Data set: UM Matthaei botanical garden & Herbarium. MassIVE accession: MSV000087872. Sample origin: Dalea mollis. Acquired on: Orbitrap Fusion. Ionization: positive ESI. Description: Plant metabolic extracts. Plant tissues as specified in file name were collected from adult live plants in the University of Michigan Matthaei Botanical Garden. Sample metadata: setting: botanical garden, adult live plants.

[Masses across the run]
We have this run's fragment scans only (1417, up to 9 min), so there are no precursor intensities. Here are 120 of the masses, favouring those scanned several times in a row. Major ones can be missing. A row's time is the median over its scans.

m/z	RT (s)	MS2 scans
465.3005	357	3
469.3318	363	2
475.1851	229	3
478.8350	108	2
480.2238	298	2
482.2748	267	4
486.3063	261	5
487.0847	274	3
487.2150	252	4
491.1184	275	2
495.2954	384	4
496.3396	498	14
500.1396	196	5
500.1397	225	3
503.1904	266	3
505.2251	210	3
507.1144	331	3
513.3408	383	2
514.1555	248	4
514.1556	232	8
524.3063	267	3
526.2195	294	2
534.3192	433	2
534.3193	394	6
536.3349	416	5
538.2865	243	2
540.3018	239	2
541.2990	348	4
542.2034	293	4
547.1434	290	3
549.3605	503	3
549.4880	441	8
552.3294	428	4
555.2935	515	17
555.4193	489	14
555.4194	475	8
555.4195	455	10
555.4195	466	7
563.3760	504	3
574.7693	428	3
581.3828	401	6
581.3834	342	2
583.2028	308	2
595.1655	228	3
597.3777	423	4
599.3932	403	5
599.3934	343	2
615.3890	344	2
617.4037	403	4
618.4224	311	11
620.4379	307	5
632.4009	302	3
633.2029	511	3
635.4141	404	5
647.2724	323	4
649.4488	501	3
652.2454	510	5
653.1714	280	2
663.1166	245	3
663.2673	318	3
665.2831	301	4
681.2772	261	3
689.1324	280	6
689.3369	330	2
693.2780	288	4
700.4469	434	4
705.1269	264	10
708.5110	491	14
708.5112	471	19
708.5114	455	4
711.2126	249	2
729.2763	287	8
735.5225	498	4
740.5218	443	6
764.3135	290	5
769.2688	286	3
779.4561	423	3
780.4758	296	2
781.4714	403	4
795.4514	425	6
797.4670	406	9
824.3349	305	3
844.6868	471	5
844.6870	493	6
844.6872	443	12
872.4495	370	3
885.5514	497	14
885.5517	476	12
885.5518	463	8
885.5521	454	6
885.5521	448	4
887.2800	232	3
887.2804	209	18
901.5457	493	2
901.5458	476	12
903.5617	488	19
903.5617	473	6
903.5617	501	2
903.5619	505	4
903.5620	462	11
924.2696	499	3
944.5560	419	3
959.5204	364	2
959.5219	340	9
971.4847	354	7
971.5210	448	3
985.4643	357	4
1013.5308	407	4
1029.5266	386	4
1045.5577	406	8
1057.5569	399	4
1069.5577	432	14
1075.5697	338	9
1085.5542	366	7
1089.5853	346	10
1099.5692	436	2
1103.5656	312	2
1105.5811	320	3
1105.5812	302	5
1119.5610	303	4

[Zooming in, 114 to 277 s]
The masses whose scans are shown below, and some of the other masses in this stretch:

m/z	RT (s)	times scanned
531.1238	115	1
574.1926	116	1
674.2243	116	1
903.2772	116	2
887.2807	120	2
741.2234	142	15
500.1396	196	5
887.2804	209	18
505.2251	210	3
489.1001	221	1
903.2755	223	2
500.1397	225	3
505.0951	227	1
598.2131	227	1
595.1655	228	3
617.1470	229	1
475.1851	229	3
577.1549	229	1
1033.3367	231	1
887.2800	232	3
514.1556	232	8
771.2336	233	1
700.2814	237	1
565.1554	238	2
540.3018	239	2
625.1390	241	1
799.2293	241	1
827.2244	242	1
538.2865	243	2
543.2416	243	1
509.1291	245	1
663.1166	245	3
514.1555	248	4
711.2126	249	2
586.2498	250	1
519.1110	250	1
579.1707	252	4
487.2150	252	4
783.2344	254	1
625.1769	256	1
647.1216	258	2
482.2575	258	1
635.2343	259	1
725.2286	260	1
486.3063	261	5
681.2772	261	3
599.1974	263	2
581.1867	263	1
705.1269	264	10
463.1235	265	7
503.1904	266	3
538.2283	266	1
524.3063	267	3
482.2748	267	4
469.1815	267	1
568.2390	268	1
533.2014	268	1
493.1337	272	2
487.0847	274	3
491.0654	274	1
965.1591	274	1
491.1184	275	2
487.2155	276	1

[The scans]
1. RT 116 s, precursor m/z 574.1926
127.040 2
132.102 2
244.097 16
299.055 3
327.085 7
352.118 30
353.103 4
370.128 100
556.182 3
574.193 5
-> Ion formula probably C28H32NO12+. Estimated probability 0.56.
Annotated peaks: 244.097 = C14H14NO3+; 327.085 = C18H15O6+; 352.118 = C20H18NO5+; 353.103 = C20H17O6+; 370.128 = C20H20NO6+; 574.193 = C28H32NO12+ (precursor)

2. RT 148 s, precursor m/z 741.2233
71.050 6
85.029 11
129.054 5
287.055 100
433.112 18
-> Likely formula C33H40O19 ([M+H]+, ion C33H41O19+). Estimated probability 1.00. Class: Flavonoids.
Candidates for C33H40O19 [M+H]+, with the chance of each: Kaempferol-3-Glucoside-2''-Rhamnoside-7-Rhamnoside, CC1OC(Oc2cc(O)c3c(=O)c(OC4OC(CO)C(O)C(O)C4OC4OC(C)C(O)C(O)C4O)c(-c4ccc(O)cc4)oc3c2)C(O)C(O)C1O: 0.16; CC1OC(Oc2cc(O)c3c(=O)c(OC4OC(C)C(O)C(O)C4OC4OC(CO)C(O)C(O)C4O)c(-c4ccc(O)cc4)oc3c2)C(O)C(O)C1O: 0.10; CC1OC(Oc2c(-c3ccc(O)cc3)oc3cc(OC4OC(CO)C(O)C(O)C4OC4OC(C)C(O)C(O)C4O)cc(O)c3c2=O)C(O)C(O)C1O: 0.09; CC1OC(Oc2cc(O)c3c(=O)c(OC4OC(C)C(OC5OC(CO)C(O)C(O)C5O)C(O)C4O)c(-c4ccc(O)cc4)oc3c2)C(O)C(O)C1O: 0.08; other: 0.57
Annotated peaks: 71.050 = C4H7O+; 85.029 = C4H5O2+; 129.054 = C6H9O3+; 287.055 = C15H11O6+; 433.112 = C21H21O10+

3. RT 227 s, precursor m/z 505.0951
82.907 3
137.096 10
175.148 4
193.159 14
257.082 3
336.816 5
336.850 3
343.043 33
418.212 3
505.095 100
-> Ion formula probably C21H22NaO13+. Estimated probability 0.55.
Annotated peaks: 137.096 = C9H13O+; 175.148 = C13H19+; 257.082 = C15H13O4+; 343.043 = C15H12NaO8+; 505.095 = C21H22NaO13+ (precursor)

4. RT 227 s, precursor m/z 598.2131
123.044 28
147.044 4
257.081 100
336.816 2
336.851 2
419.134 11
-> Ion formula probably C27H36NO14+. Estimated probability 0.81.
Annotated peaks: 123.044 = C7H7O2+; 257.081 = C15H13O4+; 419.134 = C21H23O9+

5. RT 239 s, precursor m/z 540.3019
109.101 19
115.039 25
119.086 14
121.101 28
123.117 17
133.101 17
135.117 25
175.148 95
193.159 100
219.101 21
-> Likely formula C24H42O12 ([M+NH4]+, ion C24H46NO12+). Estimated probability 0.98.
Annotated peaks: 109.101 = C8H13+; 115.039 = C5H7O3+; 119.086 = C9H11+; 121.101 = C9H13+; 123.117 = C9H15+; 133.101 = C10H13+; 135.117 = C10H15+; 175.148 = C13H19+; 193.159 = C13H21O+; 219.101 = C13H15O3+

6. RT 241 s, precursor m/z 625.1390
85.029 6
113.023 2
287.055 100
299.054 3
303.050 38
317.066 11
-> The ion is C27H29O17+. Estimated probability 0.99. Class: Flavonoids.
Annotated peaks: 85.029 = C4H5O2+; 287.055 = C15H11O6+; 303.050 = C15H11O7+; 317.066 = C16H13O7+

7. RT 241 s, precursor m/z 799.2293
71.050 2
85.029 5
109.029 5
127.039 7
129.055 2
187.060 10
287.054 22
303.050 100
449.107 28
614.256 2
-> Likely formula C35H42O21 ([M+H]+, ion C35H43O21+). Estimated probability 0.99. Class: Flavonoids.
Candidates for C35H42O21 [M+H]+, with the chance of each: CC(=O)OCC1OC(Oc2c(-c3ccc(O)c(O)c3)oc3cc(OC4OC(C)C(O)C(O)C4O)cc(O)c3c2=O)C(OC2OC(C)C(O)C(O)C2O)C(O)C1O (in silico): 0.11; CC(=O)OCC1OC(OC2C(O)C(C)OC(Oc3c(-c4ccc(O)c(O)c4)oc4cc(OC5OC(C)C(O)C(O)C5O)cc(O)c4c3=O)C2O)C(O)C(O)C1O (in silico): 0.08; other: 0.81
Annotated peaks: 85.029 = C4H5O2+; 109.029 = C6H5O2+; 127.039 = C6H7O3+; 187.060 = C8H11O5+; 287.054 = C15H11O6+; 303.050 = C15H11O7+; 449.107 = C21H21O11+

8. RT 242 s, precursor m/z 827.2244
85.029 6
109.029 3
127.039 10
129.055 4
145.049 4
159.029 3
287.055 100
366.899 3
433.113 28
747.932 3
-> Likely formula C36H42O22 ([M+H]+, ion C36H43O22+). Estimated probability 0.91. Class: Flavonoids.
Annotated peaks: 85.029 = C4H5O2+; 127.039 = C6H7O3+; 287.055 = C15H11O6+; 433.113 = C21H21O10+

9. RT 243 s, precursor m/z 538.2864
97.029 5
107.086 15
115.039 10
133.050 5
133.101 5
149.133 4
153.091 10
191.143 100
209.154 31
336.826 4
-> Level 3: C24H40O12 | [M+NH4]+ | C1(OCC2OC(OC(C)C=CC3(O)C(C)CC(=O)CC3(C)C)C(O)C(O)C2O)OCC(O)C(O)C1O or isomer. (Fatty Acyls).
Annotated peaks: 97.029 = C5H5O2+; 107.086 = C8H11+; 115.039 = C5H7O3+; 133.050 = C5H9O4+; 149.133 = C11H17+; 153.091 = C9H13O2+; 191.143 = C13H19O+; 209.154 = C13H21O2+

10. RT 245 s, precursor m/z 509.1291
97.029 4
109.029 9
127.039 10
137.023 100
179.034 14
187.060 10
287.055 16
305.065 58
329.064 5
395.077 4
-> Likely formula C23H24O13 ([M+H]+, ion C23H25O13+). Estimated probability 0.99. Class: Flavonoids.
Annotated peaks: 109.029 = C6H5O2+; 127.039 = C6H7O3+; 137.023 = C7H5O3+; 179.034 = C9H7O4+; 187.060 = C8H11O5+; 287.055 = C15H11O6+; 305.065 = C15H13O7+; 395.077 = C21H15O8+

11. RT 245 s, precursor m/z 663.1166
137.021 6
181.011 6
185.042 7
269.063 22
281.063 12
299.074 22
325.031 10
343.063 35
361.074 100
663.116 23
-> Likely formula C27H28O18 ([M+Na]+, ion C27H28NaO18+). Estimated probability 0.99. Class: Flavonoids.
Candidates for C27H28O18 [M+Na]+, with the chance of each: O=C(O)C1OC(Oc2c(-c3ccc(O)c(O)c3)oc3cc(O)cc(O)c3c2=O)C(OC2OC(CO)C(O)C(O)C2O)C(O)C1O: 0.12; Nelumboside, O=C(O)C1OC(Oc2c(-c3ccc(O)c(O)c3)oc3cc(O)cc(O)c3c2=O)C(O)C(O)C1OC1OC(CO)C(O)C(O)C1O: 0.08; other: 0.80
Annotated peaks: 137.021 = C5H6NaO3+; 181.011 = C6H6NaO5+; 185.042 = C6H10NaO5+; 269.063 = C10H14NaO7+; 281.063 = C11H14NaO7+; 299.074 = C11H16NaO8+; 325.031 = C15H10NaO7+; 343.063 = C12H16NaO10+; 361.074 = C12H18NaO11+; 663.116 = C27H28NaO18+ (precursor)

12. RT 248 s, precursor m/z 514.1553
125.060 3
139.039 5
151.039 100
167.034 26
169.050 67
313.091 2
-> Likely formula C22H24O13 ([M+NH4]+, ion C22H28NO13+). Estimated probability 0.99. Class: Tannins.
Candidates for C22H24O13 [M+NH4]+, with the chance of each: COc1cc(C(=O)Oc2cc(OC3OC(CO)C(O)C(O)C3O)cc(O)c2CC(=O)O)ccc1O: 0.12; other: 0.88
Annotated peaks: 139.039 = C7H7O3+; 151.039 = C8H7O3+; 167.034 = C8H7O4+; 169.050 = C8H9O4+

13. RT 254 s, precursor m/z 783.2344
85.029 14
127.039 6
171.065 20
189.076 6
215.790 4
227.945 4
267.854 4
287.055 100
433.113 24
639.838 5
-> [M+H]+ of C35H42O20; a weak lead is CC(=O)OC1C(C)OC(OCC2OC(Oc3c(-c4ccc(O)cc4)oc4cc(O)cc(O)c4c3=O)C(O)C(O)C2O)C(O)C1OC1OC(C)C(O)C(O)C1O or something close to it. Estimated probability 0.52. Class: Flavonoids.
Annotated peaks: 85.029 = C4H5O2+; 127.039 = C6H7O3+; 171.065 = C8H11O4+; 189.076 = C8H13O5+; 287.055 = C15H11O6+; 433.113 = C21H21O10+

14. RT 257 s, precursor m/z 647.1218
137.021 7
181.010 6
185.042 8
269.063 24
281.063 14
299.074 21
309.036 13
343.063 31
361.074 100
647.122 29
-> Likely formula C27H28O17 ([M+Na]+, ion C27H28NaO17+). Estimated probability 0.99. Class: Flavonoids.
Annotated peaks: 137.021 = C5H6NaO3+; 181.010 = C6H6NaO5+; 185.042 = C6H10NaO5+; 269.063 = C10H14NaO7+; 281.063 = C11H14NaO7+; 299.074 = C11H16NaO8+; 309.036 = C15H10NaO6+; 343.063 = C12H16NaO10+; 361.074 = C12H18NaO11+; 647.122 = C27H28NaO17+ (precursor)

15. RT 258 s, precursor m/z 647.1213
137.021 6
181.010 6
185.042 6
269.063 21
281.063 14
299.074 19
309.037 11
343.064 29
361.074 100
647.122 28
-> Likely formula C27H28O17 ([M+Na]+, ion C27H28NaO17+). Estimated probability 0.99. Class: Flavonoids.
Annotated peaks: 137.021 = C5H6NaO3+; 181.010 = C6H6NaO5+; 185.042 = C6H10NaO5+; 269.063 = C10H14NaO7+; 281.063 = C11H14NaO7+; 299.074 = C11H16NaO8+; 309.037 = C15H10NaO6+; 343.064 = C12H16NaO10+; 361.074 = C12H18NaO11+; 647.122 = C27H28NaO17+ (precursor)

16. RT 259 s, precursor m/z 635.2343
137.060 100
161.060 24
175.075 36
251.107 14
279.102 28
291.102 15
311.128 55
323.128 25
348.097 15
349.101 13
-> [M+H-H2O]+ of C31H40O15; a weak lead is COc1cc(C2Oc3c(OC)cc(C=CCO)cc3C2CO)ccc1OC1OC(CO)C(O)C(O)C1OC1OCC(O)(CO)C1O or something close to it. Estimated probability 0.52.
Candidates for C31H40O15 [M+H-H2O]+, with the chance of each: COc1cc(C2Oc3c(OC)cc(C=CCO)cc3C2CO)ccc1OC1OC(CO)C(O)C(O)C1OC1OCC(O)(CO)C1O: 0.30; COc1cc(C2Oc3c(OC)cc(C=CCOC4OC(CO)C(O)C(O)C4OC4OCC(O)(CO)C4O)cc3C2CO)ccc1O: 0.17; COc1cc(C2Oc3c(OC)cc(C=CCOC4OC(COC5OCC(O)(CO)C5O)C(O)C(O)C4O)cc3C2CO)ccc1O: 0.04; other: 0.49
Annotated peaks: 137.060 = C8H9O2+; 161.060 = C10H9O2+; 175.075 = C11H11O2+; 251.107 = C17H15O2+; 279.102 = C18H15O3+; 291.102 = C19H15O3+; 311.128 = C19H19O4+; 323.128 = C20H19O4+

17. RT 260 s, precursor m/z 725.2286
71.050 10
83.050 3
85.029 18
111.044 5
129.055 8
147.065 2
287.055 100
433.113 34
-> Likely formula C33H40O18 ([M+H]+, ion C33H41O18+). Estimated probability 0.97. Class: Flavonoids.
Candidates for C33H40O18 [M+H]+, with the chance of each: Kaempferol-3-Rhamnoside-4''-Rhamnoside-7-Rhamnoside, CC1OC(Oc2cc(O)c3c(=O)c(OC4OC(C)C(OC5OC(C)C(O)C(O)C5O)C(O)C4O)c(-c4ccc(O)cc4)oc3c2)C(O)C(O)C1O: 0.05; CC1OC(OC2C(C)OC(Oc3c(-c4ccc(O)cc4)oc4cc(O)cc(O)c4c3=O)C(OC3OC(C)C(O)C(O)C3O)C2O)C(O)C(O)C1O (in silico): 0.05; CC1OC(Oc2cc(O)c3c(=O)c(OC4OC(C)C(O)C(O)C4OC4OC(C)C(O)C(O)C4O)c(-c4ccc(O)cc4)oc3c2)C(O)C(O)C1O: 0.04; other: 0.86
Annotated peaks: 71.050 = C4H7O+; 85.029 = C4H5O2+; 111.044 = C6H7O2+; 129.055 = C6H9O3+; 287.055 = C15H11O6+; 433.113 = C21H21O10+

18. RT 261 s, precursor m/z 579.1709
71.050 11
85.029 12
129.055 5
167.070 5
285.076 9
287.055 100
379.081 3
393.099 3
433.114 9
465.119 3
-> Neutral formula C27H30O14 ([M+H]+); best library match Kaempferitrin, SMILES CC1OC(Oc2cc(O)c3c(=O)c(OC4OC(C)C(O)C(O)C4O)c(-c4ccc(O)cc4)oc3c2)C(O)C(O)C1O. A positional isomer or stereoisomer could give the same spectrum. Compound class: Phenylpropanoids and polyketides / Flavonoids.
Annotated peaks: 71.050 = C4H7O+; 85.029 = C4H5O2+; 129.055 = C6H9O3+; 287.055 = C15H11O6+; 433.114 = C21H21O10+

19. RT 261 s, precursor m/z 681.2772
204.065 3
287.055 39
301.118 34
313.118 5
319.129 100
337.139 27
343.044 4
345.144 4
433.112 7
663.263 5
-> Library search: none. Formula candidates: C37H42N2NaO9+, score 0.38; C34H41N4O11+, score 0.17.

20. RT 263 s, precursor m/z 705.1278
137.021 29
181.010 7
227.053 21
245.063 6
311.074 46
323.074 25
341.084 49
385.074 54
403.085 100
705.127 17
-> Likely formula C29H30O19 ([M+Na]+, ion C29H30NaO19+). Estimated probability 0.99. Class: Flavonoids.
Candidates for C29H30O19 [M+Na]+, with the chance of each: CC(=O)OCC1OC(OC2C(Oc3c(-c4ccc(O)c(O)c4)oc4cc(O)cc(O)c4c3=O)OC(C(=O)O)C(O)C2O)C(O)C(O)C1O (in silico): 0.15; other: 0.85
Annotated peaks: 137.021 = C5H6NaO3+; 181.010 = C6H6NaO5+; 227.053 = C8H12NaO6+; 245.063 = C8H14NaO7+; 311.074 = C12H16NaO8+; 323.074 = C13H16NaO8+; 341.084 = C13H18NaO9+; 385.074 = C14H18NaO11+; 403.085 = C14H20NaO12+; 705.127 = C29H30NaO19+ (precursor)

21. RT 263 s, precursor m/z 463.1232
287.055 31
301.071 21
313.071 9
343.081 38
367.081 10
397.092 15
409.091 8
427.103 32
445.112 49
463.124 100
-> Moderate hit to Isoscoparin, COc1cc(-c2cc(=O)c3c(O)c(C4OC(CO)C(O)C(O)C4O)c(O)cc3o2)ccc1O; C22H22O11 as [M+H]+. The formula is firmer than the structure. The spectrum does not separate it from Swertiajaponin (COc1cc2oc(-c3ccc(O)c(O)c3)cc(=O)c2c(O)c1C1OC(CO)C(O)C(O)C1O). Class: Phenylpropanoids and polyketides > Flavonoids.
Annotated peaks: 287.055 = C15H11O6+; 301.071 = C16H13O6+; 313.071 = C17H13O6+; 343.081 = C18H15O7+; 367.081 = C20H15O7+; 397.092 = C21H17O8+; 409.091 = C22H17O8+; 427.103 = C22H19O9+; 445.112 = C22H21O10+; 463.124 = C22H23O11+ (precursor)

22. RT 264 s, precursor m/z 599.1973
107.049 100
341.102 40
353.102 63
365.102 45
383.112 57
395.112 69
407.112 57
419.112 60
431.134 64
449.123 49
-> Likely Phloretin + C-Hex, C-Hex, O=C(CCc1ccc(O)cc1)c1c(O)c(C2OC(CO)C(O)C(O)C2O)c(O)c(C2OC(CO)C(O)C(O)C2O)c1O (C27H34O15, [M+H]+). Estimated probability 0.75. Class: Linear 1,3-diarylpropanoids.
Candidates for C27H34O15 [M+H]+, with the chance of each: Phloretin + C-Hex, C-Hex, O=C(CCc1ccc(O)cc1)c1c(O)c(C2OC(CO)C(O)C(O)C2O)c(O)c(C2OC(CO)C(O)C(O)C2O)c1O: 0.75; O=C(CCc1cc(C2OC(CO)C(O)C(O)C2O)c(O)c(C2OC(CO)C(O)C(O)C2O)c1)c1c(O)cc(O)cc1O: 0.04; other: 0.21
Annotated peaks: 107.049 = C7H7O+ hydroxybenzyl; 341.102 = C19H17O6+; 419.112 = C24H19O7+; 431.134 = C22H23O9+; 449.123 = C25H21O8+

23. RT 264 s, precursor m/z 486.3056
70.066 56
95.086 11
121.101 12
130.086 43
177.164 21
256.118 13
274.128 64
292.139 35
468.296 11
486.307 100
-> Ion formula probably C25H44NO8+. Estimated probability 0.81.
Annotated peaks: 70.066 = C4H8N+; 95.086 = C7H11+; 121.101 = C9H13+; 130.086 = C6H12NO2+; 177.164 = C13H21+; 256.118 = C12H18NO5+; 274.128 = C12H20NO6+; 292.139 = C12H22NO7+; 468.296 = C25H42NO7+; 486.307 = C25H44NO8+ (precursor)

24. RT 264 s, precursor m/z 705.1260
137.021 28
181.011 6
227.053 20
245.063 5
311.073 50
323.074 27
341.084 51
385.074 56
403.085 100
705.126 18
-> Likely formula C29H30O19 ([M+Na]+, ion C29H30NaO19+). Estimated probability 0.99. Class: Flavonoids.
Candidates for C29H30O19 [M+Na]+, with the chance of each: CC(=O)OCC1OC(OC2C(Oc3c(-c4ccc(O)c(O)c4)oc4cc(O)cc(O)c4c3=O)OC(C(=O)O)C(O)C2O)C(O)C(O)C1O (in silico): 0.15; other: 0.85
Annotated peaks: 137.021 = C5H6NaO3+; 181.011 = C6H6NaO5+; 227.053 = C8H12NaO6+; 245.063 = C8H14NaO7+; 311.073 = C12H16NaO8+; 323.074 = C13H16NaO8+; 341.084 = C13H18NaO9+; 385.074 = C14H18NaO11+; 403.085 = C14H20NaO12+; 705.126 = C29H30NaO19+ (precursor)

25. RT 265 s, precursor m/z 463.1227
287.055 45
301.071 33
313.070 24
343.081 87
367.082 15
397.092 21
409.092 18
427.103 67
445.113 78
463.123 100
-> The ion is C22H23O11+. Estimated probability 1.00. Class: Flavonoids.
Annotated peaks: 287.055 = C15H11O6+; 301.071 = C16H13O6+; 313.070 = C17H13O6+; 343.081 = C18H15O7+; 367.082 = C20H15O7+; 397.092 = C21H17O8+; 409.092 = C22H17O8+; 427.103 = C22H19O9+; 445.113 = C22H21O10+; 463.123 = C22H23O11+ (precursor)

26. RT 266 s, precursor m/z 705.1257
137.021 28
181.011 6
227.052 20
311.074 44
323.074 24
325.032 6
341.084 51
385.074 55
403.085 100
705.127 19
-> Likely formula C29H30O19 ([M+Na]+, ion C29H30NaO19+). Estimated probability 0.99. Class: Flavonoids.
Candidates for C29H30O19 [M+Na]+, with the chance of each: CC(=O)OCC1OC(OC2C(Oc3c(-c4ccc(O)c(O)c4)oc4cc(O)cc(O)c4c3=O)OC(C(=O)O)C(O)C2O)C(O)C(O)C1O (in silico): 0.15; other: 0.85
Annotated peaks: 137.021 = C5H6NaO3+; 181.011 = C6H6NaO5+; 227.052 = C8H12NaO6+; 311.074 = C12H16NaO8+; 323.074 = C13H16NaO8+; 325.032 = C15H10NaO7+; 341.084 = C13H18NaO9+; 385.074 = C14H18NaO11+; 403.085 = C14H20NaO12+; 705.127 = C29H30NaO19+ (precursor)

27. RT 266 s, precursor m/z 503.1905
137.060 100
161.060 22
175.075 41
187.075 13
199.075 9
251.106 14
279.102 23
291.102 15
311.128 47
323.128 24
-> The ion is C26H31O10+. Estimated probability 1.00.
Annotated peaks: 137.060 = C8H9O2+; 161.060 = C10H9O2+; 175.075 = C11H11O2+; 187.075 = C12H11O2+; 199.075 = C13H11O2+; 251.106 = C17H15O2+; 279.102 = C18H15O3+; 291.102 = C19H15O3+; 311.128 = C19H19O4+; 323.128 = C20H19O4+

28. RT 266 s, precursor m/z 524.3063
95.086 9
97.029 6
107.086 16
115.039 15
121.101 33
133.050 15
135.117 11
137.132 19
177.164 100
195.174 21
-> Likely formula C24H42O11 ([M+NH4]+, ion C24H46NO11+). Estimated probability 0.97. Class: Prenol lipids.
Annotated peaks: 95.086 = C7H11+; 97.029 = C5H5O2+; 107.086 = C8H11+; 115.039 = C5H7O3+; 121.101 = C9H13+; 133.050 = C5H9O4+; 135.117 = C10H15+; 137.132 = C10H17+; 177.164 = C13H21+; 195.174 = C13H23O+

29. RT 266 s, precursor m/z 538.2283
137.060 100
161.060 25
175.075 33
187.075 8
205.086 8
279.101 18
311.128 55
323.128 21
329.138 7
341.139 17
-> Tentative: Dehydrodiconiferyl alcohol 4-O-beta-D-glucopyranoside (C26H32O11, [M+NH4]+), c1(C=CCO)cc(OC)c2c(c1)C(CO)C(c1ccc(OC3OC(CO)C(O)C(O)C3O)c(OC)c1)O2, or a close isomer. Belongs to 2-arylbenzofuran flavonoids.
Annotated peaks: 137.060 = C8H9O2+; 161.060 = C10H9O2+; 175.075 = C11H11O2+; 187.075 = C12H11O2+; 205.086 = C12H13O3+; 279.101 = C18H15O3+; 311.128 = C19H19O4+; 329.138 = C19H21O5+; 341.139 = C20H21O5+

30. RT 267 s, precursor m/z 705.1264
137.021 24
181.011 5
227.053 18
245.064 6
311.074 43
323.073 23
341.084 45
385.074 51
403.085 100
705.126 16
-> Likely formula C29H30O19 ([M+Na]+, ion C29H30NaO19+). Estimated probability 0.99. Class: Flavonoids.
Candidates for C29H30O19 [M+Na]+, with the chance of each: CC(=O)OCC1OC(OC2C(Oc3c(-c4ccc(O)c(O)c4)oc4cc(O)cc(O)c4c3=O)OC(C(=O)O)C(O)C2O)C(O)C(O)C1O (in silico): 0.15; other: 0.85
Annotated peaks: 137.021 = C5H6NaO3+; 181.011 = C6H6NaO5+; 227.053 = C8H12NaO6+; 245.064 = C8H14NaO7+; 311.074 = C12H16NaO8+; 323.073 = C13H16NaO8+; 341.084 = C13H18NaO9+; 385.074 = C14H18NaO11+; 403.085 = C14H20NaO12+; 705.126 = C29H30NaO19+ (precursor)

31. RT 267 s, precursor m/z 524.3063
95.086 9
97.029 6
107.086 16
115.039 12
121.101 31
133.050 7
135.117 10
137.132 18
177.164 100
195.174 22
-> Likely formula C24H42O11 ([M+NH4]+, ion C24H46NO11+). Estimated probability 0.97. Class: Prenol lipids.
Annotated peaks: 95.086 = C7H11+; 97.029 = C5H5O2+; 107.086 = C8H11+; 115.039 = C5H7O3+; 121.101 = C9H13+; 133.050 = C5H9O4+; 135.117 = C10H15+; 137.132 = C10H17+; 177.164 = C13H21+; 195.174 = C13H23O+

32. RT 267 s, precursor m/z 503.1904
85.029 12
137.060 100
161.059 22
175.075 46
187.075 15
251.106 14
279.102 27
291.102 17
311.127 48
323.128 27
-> Elutes with scan 29, and together they fit one molecule, C26H32O11, as [M+NH4]+ there and [M+H-H2O]+ here. So this ion is probably C26H31O10+.
Annotated peaks: 85.029 = C4H5O2+; 137.060 = C8H9O2+; 161.059 = C10H9O2+; 175.075 = C11H11O2+; 187.075 = C12H11O2+; 251.106 = C17H15O2+; 279.102 = C18H15O3+; 291.102 = C19H15O3+; 311.127 = C19H19O4+; 323.128 = C20H19O4+

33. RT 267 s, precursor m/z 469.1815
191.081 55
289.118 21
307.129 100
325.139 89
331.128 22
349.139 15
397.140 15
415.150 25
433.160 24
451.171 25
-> Ion formula probably C21H29N2O10+. Estimated probability 0.85.
Annotated peaks: 191.081 = C10H11N2O2+; 289.118 = C15H17N2O4+; 307.129 = C15H19N2O5+; 325.139 = C15H21N2O6+; 331.128 = C17H19N2O5+; 349.139 = C17H21N2O6+; 397.140 = C21H21N2O6+; 415.150 = C21H23N2O7+; 433.160 = C21H25N2O8+; 451.171 = C21H27N2O9+

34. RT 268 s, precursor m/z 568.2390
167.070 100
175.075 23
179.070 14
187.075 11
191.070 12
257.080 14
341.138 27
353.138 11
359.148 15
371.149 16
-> [M+NH4]+ of C27H34O12; a weak lead is Scorzonoside, COc1cc(C2Oc3c(OC)cc(C=CCO)cc3C2CO)cc(OC)c1OC1OC(CO)C(O)C(O)C1O or something close to it. Estimated probability 0.52. Class: 2-arylbenzofuran flavonoids.
Candidates for C27H34O12 [M+NH4]+, with the chance of each: Scorzonoside, COc1cc(C2Oc3c(OC)cc(C=CCO)cc3C2CO)cc(OC)c1OC1OC(CO)C(O)C(O)C1O: 0.13; COc1cc(C2Oc3c(OC)cc(C=CCO)cc3C2COC2OC(CO)C(O)C(O)C2O)cc(OC)c1O: 0.04; other: 0.83
Annotated peaks: 167.070 = C9H11O3+; 175.075 = C11H11O2+; 179.070 = C10H11O3+; 187.075 = C12H11O2+; 191.070 = C11H11O3+; 257.080 = C15H13O4+; 341.138 = C20H21O5+; 359.148 = C20H23O6+; 371.149 = C21H23O6+

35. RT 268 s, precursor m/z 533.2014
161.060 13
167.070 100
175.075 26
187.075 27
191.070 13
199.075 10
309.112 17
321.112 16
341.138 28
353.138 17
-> Appears at about the same time as scan 34, and the two masses fit one molecule, C27H34O12, as [M+NH4]+ there and [M+H-H2O]+ here. Going by this scan only: [M+H-H2O]+ of C27H34O12; a weak lead is COc1cc(C2Oc3c(OC)cc(C=CCO)cc3C2COC2OC(CO)C(O)C(O)C2O)cc(OC)c1O or something close to it. Estimated probability 0.51. Class: 2-arylbenzofuran flavonoids.
Annotated peaks: 161.060 = C10H9O2+; 167.070 = C9H11O3+; 175.075 = C11H11O2+; 187.075 = C12H11O2+; 191.070 = C11H11O3+; 199.075 = C13H11O2+; 309.112 = C19H17O4+; 321.112 = C20H17O4+; 341.138 = C20H21O5+; 353.138 = C21H21O5+

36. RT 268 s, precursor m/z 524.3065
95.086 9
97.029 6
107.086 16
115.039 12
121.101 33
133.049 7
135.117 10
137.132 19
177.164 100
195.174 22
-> Likely formula C24H42O11 ([M+NH4]+, ion C24H46NO11+). Estimated probability 0.97. Class: Prenol lipids.
Annotated peaks: 95.086 = C7H11+; 97.029 = C5H5O2+; 107.086 = C8H11+; 115.039 = C5H7O3+; 121.101 = C9H13+; 133.049 = C5H9O4+; 135.117 = C10H15+; 137.132 = C10H17+; 177.164 = C13H21+; 195.174 = C13H23O+

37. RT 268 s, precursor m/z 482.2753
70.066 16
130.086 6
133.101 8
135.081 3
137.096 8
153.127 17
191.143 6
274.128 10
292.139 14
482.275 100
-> Ion formula probably C25H40NO8+. Estimated probability 0.63.
Annotated peaks: 70.066 = C4H8N+; 130.086 = C6H12NO2+; 133.101 = C10H13+; 135.081 = C9H11O+; 137.096 = C9H13O+; 153.127 = C10H17O+; 191.143 = C13H19O+; 274.128 = C12H20NO6+; 292.139 = C12H22NO7+; 482.275 = C25H40NO8+ (precursor)

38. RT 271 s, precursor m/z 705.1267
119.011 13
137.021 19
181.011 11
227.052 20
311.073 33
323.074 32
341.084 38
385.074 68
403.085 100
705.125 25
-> Likely formula C29H30O19 ([M+Na]+, ion C29H30NaO19+). Estimated probability 0.99. Class: Flavonoids.
Candidates for C29H30O19 [M+Na]+, with the chance of each: CC(=O)OCC1OC(OC2C(Oc3c(-c4ccc(O)c(O)c4)oc4cc(O)cc(O)c4c3=O)OC(C(=O)O)C(O)C2O)C(O)C(O)C1O (in silico): 0.15; other: 0.85
Annotated peaks: 119.011 = C5H4NaO2+; 137.021 = C5H6NaO3+; 181.011 = C6H6NaO5+; 227.052 = C8H12NaO6+; 311.073 = C12H16NaO8+; 323.074 = C13H16NaO8+; 341.084 = C13H18NaO9+; 385.074 = C14H18NaO11+; 403.085 = C14H20NaO12+; 705.125 = C29H30NaO19+ (precursor)

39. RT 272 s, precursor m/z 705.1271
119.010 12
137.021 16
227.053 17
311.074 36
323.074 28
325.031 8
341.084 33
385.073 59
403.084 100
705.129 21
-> Likely formula C29H30O19 ([M+Na]+, ion C29H30NaO19+). Estimated probability 0.99. Class: Flavonoids.
Candidates for C29H30O19 [M+Na]+, with the chance of each: CC(=O)OCC1OC(OC2C(Oc3c(-c4ccc(O)c(O)c4)oc4cc(O)cc(O)c4c3=O)OC(C(=O)O)C(O)C2O)C(O)C(O)C1O (in silico): 0.15; other: 0.85
Annotated peaks: 119.010 = C5H4NaO2+; 137.021 = C5H6NaO3+; 227.053 = C8H12NaO6+; 311.074 = C12H16NaO8+; 323.074 = C13H16NaO8+; 325.031 = C15H10NaO7+; 341.084 = C13H18NaO9+; 385.073 = C14H18NaO11+; 403.084 = C14H20NaO12+; 705.129 = C29H30NaO19+ (precursor)

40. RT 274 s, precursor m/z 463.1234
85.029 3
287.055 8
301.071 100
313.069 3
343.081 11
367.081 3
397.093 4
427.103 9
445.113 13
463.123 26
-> The ion is C22H23O11+. Estimated probability 1.00.
Annotated peaks: 287.055 = C15H11O6+; 301.071 = C16H13O6+; 343.081 = C18H15O7+; 427.103 = C22H19O9+; 445.113 = C22H21O10+; 463.123 = C22H23O11+ (precursor)

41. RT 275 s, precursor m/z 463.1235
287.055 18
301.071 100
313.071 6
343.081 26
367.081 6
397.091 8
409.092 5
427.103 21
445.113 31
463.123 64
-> The ion is C22H23O11+. Estimated probability 1.00.
Annotated peaks: 287.055 = C15H11O6+; 301.071 = C16H13O6+; 313.071 = C17H13O6+; 343.081 = C18H15O7+; 367.081 = C20H15O7+; 397.091 = C21H17O8+; 409.092 = C22H17O8+; 427.103 = C22H19O9+; 445.113 = C22H21O10+; 463.123 = C22H23O11+ (precursor)

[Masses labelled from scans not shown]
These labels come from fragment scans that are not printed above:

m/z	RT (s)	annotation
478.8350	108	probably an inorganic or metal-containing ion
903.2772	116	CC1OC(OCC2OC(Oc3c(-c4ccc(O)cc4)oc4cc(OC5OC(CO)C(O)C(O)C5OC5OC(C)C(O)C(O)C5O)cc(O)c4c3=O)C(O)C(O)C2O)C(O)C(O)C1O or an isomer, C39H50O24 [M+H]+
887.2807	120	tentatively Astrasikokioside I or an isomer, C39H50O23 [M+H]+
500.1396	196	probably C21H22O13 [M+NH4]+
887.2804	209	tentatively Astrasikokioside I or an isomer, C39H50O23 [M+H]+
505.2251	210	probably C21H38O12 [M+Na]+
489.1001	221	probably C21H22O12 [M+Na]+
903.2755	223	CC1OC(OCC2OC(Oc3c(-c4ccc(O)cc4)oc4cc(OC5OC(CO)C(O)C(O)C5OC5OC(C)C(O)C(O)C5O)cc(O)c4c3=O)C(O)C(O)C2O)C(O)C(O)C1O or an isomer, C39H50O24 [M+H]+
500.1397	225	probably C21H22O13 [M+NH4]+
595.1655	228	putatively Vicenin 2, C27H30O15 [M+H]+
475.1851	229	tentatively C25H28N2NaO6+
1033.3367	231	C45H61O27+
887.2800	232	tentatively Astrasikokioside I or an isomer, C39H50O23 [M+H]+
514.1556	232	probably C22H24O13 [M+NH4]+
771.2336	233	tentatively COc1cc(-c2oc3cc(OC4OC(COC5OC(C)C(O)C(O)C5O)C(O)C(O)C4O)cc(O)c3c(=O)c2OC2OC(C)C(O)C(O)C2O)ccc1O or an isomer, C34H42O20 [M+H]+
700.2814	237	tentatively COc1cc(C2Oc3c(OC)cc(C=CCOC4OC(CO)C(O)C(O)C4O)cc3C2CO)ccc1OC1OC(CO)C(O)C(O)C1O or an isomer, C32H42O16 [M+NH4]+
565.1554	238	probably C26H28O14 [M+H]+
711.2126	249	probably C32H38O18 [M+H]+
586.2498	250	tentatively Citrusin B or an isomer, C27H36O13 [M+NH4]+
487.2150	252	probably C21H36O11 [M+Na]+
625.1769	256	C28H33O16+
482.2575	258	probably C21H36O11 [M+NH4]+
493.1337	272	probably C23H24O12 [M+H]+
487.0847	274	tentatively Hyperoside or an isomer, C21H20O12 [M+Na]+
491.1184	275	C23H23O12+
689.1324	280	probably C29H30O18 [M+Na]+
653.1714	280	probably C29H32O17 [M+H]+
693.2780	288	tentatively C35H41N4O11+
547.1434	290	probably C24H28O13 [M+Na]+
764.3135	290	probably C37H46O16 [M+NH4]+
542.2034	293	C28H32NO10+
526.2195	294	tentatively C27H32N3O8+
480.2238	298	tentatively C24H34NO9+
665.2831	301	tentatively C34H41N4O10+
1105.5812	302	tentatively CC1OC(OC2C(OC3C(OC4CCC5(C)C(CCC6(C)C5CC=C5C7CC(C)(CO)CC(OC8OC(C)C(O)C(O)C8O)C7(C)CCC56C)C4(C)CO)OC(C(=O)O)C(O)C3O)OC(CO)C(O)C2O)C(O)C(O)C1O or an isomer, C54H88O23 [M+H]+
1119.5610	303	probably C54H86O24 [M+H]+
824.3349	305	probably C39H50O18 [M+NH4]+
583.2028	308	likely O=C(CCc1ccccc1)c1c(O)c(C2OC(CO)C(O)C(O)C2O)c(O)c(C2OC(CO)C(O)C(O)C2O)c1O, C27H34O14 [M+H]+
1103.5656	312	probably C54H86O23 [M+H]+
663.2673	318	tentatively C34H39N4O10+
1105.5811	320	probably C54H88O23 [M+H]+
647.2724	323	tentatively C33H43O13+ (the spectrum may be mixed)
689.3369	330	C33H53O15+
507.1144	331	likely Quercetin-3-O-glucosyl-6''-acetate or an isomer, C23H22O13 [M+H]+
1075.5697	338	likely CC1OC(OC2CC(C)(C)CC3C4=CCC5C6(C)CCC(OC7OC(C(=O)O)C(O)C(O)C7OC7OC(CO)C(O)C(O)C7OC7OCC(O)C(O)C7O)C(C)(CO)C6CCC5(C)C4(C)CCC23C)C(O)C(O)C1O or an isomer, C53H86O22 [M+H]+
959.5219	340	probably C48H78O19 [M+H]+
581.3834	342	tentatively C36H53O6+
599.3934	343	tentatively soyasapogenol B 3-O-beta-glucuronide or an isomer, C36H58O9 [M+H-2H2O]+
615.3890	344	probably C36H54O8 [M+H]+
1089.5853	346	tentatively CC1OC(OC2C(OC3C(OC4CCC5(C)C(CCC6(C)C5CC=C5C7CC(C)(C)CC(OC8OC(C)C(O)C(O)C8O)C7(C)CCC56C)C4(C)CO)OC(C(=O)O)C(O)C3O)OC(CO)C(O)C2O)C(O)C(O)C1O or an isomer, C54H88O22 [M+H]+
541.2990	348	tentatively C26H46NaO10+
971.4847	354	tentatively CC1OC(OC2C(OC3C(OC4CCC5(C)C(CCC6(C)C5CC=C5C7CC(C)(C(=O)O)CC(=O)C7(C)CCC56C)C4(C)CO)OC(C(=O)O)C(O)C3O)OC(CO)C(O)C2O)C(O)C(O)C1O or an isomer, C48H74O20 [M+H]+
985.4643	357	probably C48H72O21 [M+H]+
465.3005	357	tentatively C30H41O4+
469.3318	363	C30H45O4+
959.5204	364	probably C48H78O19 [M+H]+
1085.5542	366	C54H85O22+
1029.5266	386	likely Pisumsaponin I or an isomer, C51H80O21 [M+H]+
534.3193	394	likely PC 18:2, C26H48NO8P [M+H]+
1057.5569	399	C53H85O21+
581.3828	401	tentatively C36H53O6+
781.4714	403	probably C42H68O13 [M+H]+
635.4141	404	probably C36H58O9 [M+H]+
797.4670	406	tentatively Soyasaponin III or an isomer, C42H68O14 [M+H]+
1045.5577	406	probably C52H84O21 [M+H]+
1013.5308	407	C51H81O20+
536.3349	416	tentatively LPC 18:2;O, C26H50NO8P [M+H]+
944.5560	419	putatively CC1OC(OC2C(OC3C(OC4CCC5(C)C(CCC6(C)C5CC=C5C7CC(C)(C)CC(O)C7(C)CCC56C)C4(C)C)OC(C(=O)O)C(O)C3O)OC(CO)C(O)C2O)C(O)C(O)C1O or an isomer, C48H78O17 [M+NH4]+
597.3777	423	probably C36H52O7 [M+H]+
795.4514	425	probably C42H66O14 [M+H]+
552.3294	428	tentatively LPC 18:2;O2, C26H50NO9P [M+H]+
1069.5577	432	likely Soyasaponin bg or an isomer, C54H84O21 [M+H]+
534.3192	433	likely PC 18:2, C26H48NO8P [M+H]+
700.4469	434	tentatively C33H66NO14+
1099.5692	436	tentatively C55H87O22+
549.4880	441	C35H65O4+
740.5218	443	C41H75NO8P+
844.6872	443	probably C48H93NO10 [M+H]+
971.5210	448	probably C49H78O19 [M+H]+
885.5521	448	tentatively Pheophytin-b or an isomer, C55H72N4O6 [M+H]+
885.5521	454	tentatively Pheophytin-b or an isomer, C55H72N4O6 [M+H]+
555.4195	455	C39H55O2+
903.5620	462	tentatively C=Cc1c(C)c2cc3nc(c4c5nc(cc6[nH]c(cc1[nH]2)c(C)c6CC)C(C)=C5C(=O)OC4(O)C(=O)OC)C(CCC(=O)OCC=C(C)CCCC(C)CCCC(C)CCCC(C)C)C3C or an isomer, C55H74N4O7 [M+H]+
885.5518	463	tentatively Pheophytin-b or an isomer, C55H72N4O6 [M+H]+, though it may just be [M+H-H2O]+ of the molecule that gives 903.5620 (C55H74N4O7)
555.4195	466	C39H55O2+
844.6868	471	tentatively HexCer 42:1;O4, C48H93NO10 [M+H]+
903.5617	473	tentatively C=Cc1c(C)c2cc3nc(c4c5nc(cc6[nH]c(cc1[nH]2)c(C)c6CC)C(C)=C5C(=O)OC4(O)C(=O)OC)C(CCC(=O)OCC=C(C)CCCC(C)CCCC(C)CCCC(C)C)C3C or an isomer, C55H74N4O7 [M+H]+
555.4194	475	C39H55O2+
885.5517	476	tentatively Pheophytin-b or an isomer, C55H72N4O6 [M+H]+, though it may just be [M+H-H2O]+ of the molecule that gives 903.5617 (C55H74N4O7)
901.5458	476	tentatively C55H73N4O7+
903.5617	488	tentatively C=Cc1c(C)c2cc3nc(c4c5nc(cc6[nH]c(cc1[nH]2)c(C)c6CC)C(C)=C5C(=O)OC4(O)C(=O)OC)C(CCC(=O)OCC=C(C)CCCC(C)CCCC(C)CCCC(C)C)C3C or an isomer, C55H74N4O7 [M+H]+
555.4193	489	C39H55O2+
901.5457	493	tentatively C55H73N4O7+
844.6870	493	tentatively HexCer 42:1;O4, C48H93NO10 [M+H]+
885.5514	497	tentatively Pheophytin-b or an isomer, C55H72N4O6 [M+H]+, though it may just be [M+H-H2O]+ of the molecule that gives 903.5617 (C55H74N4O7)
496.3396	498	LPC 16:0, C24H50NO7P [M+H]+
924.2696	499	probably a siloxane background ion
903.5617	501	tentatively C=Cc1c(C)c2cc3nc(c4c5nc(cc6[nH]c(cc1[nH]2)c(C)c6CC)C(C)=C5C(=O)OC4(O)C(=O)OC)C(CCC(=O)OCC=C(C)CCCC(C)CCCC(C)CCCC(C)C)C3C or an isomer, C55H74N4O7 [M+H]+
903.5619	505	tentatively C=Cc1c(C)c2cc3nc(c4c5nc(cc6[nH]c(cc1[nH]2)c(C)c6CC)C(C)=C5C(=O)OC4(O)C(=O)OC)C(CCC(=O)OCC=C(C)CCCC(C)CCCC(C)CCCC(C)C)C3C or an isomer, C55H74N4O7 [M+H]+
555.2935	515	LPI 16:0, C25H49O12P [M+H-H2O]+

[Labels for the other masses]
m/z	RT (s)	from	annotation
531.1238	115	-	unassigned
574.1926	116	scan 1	tentatively C28H32NO12+
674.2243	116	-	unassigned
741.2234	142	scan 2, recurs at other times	probably C33H40O19 [M+H]+ (perhaps background, or a peak's tail)
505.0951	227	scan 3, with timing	probably [M+Na]+ of the molecule that gives 500.1397 (C21H22O13)
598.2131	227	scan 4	tentatively C27H36NO14+
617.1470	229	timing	probably [M+Na]+ of the molecule that gives 595.1655 (putatively Vicenin 2)
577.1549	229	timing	probably [M+H-H2O]+ of the molecule that gives 595.1655 (putatively Vicenin 2)
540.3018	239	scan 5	probably C24H42O12 [M+NH4]+
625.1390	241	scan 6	C27H29O17+
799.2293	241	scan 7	probably C35H42O21 [M+H]+
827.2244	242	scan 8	probably C36H42O22 [M+H]+
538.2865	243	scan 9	tentatively CC(C=CC1(O)C(C)CC(=O)CC1(C)C)OC1OC(COC2OCC(O)C(O)C2O)C(O)C(O)C1O or an isomer, C24H40O12 [M+NH4]+
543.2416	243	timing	probably [M+Na]+ of the molecule that gives 538.2865 (C24H40O12)
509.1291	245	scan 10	probably C23H24O13 [M+H]+
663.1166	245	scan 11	probably C27H28O18 [M+Na]+
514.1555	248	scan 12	probably C22H24O13 [M+NH4]+
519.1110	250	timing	probably [M+Na]+ of the molecule that gives 514.1555 (C22H24O13)
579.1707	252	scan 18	putatively Kaempferitrin or an isomer, C27H30O14 [M+H]+
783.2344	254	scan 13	tentatively CC(=O)OC1C(C)OC(OCC2OC(Oc3c(-c4ccc(O)cc4)oc4cc(O)cc(O)c4c3=O)C(O)C(O)C2O)C(O)C1OC1OC(C)C(O)C(O)C1O or an isomer, C35H42O20 [M+H]+
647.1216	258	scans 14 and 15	probably C27H28O17 [M+Na]+
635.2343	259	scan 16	tentatively COc1cc(C2Oc3c(OC)cc(C=CCO)cc3C2CO)ccc1OC1OC(CO)C(O)C(O)C1OC1OCC(O)(CO)C1O or an isomer, C31H40O15 [M+H-H2O]+
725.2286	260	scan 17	probably C33H40O18 [M+H]+
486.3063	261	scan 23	tentatively C25H44NO8+
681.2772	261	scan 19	unassigned
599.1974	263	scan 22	likely Phloretin + C-Hex, C-Hex, C27H34O15 [M+H]+
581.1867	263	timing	probably [M+H-H2O]+ of the molecule that gives 599.1974 (likely Phloretin + C-Hex, C-Hex)
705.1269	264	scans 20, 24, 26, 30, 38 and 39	probably C29H30O19 [M+Na]+
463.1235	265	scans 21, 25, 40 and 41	tentatively Isoscoparin or an isomer, C22H22O11 [M+H]+
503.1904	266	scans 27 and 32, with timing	probably [M+H-H2O]+ of the molecule that gives 538.2283 (C26H32O11)
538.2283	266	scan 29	tentatively Dehydrodiconiferyl alcohol 4-O-beta-D-glucopyranoside or an isomer, C26H32O11 [M+NH4]+
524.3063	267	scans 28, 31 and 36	probably C24H42O11 [M+NH4]+
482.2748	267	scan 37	tentatively C25H40NO8+
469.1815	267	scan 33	tentatively C21H29N2O10+
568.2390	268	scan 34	tentatively Scorzonoside or an isomer, C27H34O12 [M+NH4]+
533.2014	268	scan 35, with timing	tentatively COc1cc(C2Oc3c(OC)cc(C=CCO)cc3C2COC2OC(CO)C(O)C(O)C2O)cc(OC)c1O or an isomer, C27H34O12 [M+H-H2O]+, though it may just be [M+H-H2O]+ of the molecule that gives 568.2390 (tentatively Scorzonoside or an isomer)
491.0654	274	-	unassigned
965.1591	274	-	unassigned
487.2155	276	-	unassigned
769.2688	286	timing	probably [M+Na]+ of the molecule that gives 764.3135 (C37H46O16)
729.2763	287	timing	probably [M+H-H2O]+ of the molecule that gives 764.3135 (C37H46O16)
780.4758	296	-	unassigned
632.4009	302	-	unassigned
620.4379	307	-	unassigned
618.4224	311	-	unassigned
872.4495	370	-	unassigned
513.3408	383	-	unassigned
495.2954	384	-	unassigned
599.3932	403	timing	probably [M+H-2H2O]+ of the molecule that gives 635.4141 (C36H58O9)
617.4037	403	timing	probably [M+H-H2O]+ of the molecule that gives 635.4141 (C36H58O9)
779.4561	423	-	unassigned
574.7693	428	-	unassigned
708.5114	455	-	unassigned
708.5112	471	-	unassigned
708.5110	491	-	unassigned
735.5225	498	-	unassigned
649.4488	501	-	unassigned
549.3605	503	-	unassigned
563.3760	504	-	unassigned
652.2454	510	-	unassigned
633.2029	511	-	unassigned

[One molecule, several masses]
- At 225 s, 2 masses probably come from one molecule, C21H22O13: 500.1397 [M+NH4]+ and 505.0951 [M+Na]+.
- At 228 s, 3 masses probably come from one molecule, putatively Vicenin 2 (C27H30O15): 595.1655 [M+H]+, 617.1470 [M+Na]+ and 577.1549 [M+H-H2O]+.
- At 243 s, 2 masses probably come from one molecule, tentatively CC(C=CC1(O)C(C)CC(=O)CC1(C)C)OC1OC(COC2OCC(O)C(O)C2O)C(O)C(O)C1O or an isomer (C24H40O12): 538.2865 [M+NH4]+ and 543.2416 [M+Na]+.
- At 248 s, 2 masses probably come from one molecule, C22H24O13: 514.1555 [M+NH4]+ and 519.1110 [M+Na]+.
- At 263 s, 2 masses probably come from one molecule, likely Phloretin + C-Hex, C-Hex (C27H34O15): 599.1974 [M+H]+ and 581.1867 [M+H-H2O]+.
- At 266 s, 2 masses probably come from one molecule, tentatively Dehydrodiconiferyl alcohol 4-O-beta-D-glucopyranoside or an isomer (C26H32O11): 538.2283 [M+NH4]+ and 503.1904 [M+H-H2O]+.
- At 290 s, 3 masses probably come from one molecule, C37H46O16: 764.3135 [M+NH4]+, 769.2688 [M+Na]+ and 729.2763 [M+H-H2O]+.
- At 404 s, 3 masses probably come from one molecule, C36H58O9: 635.4141 [M+H]+, 617.4037 [M+H-H2O]+ and 599.3932 [M+H-2H2O]+.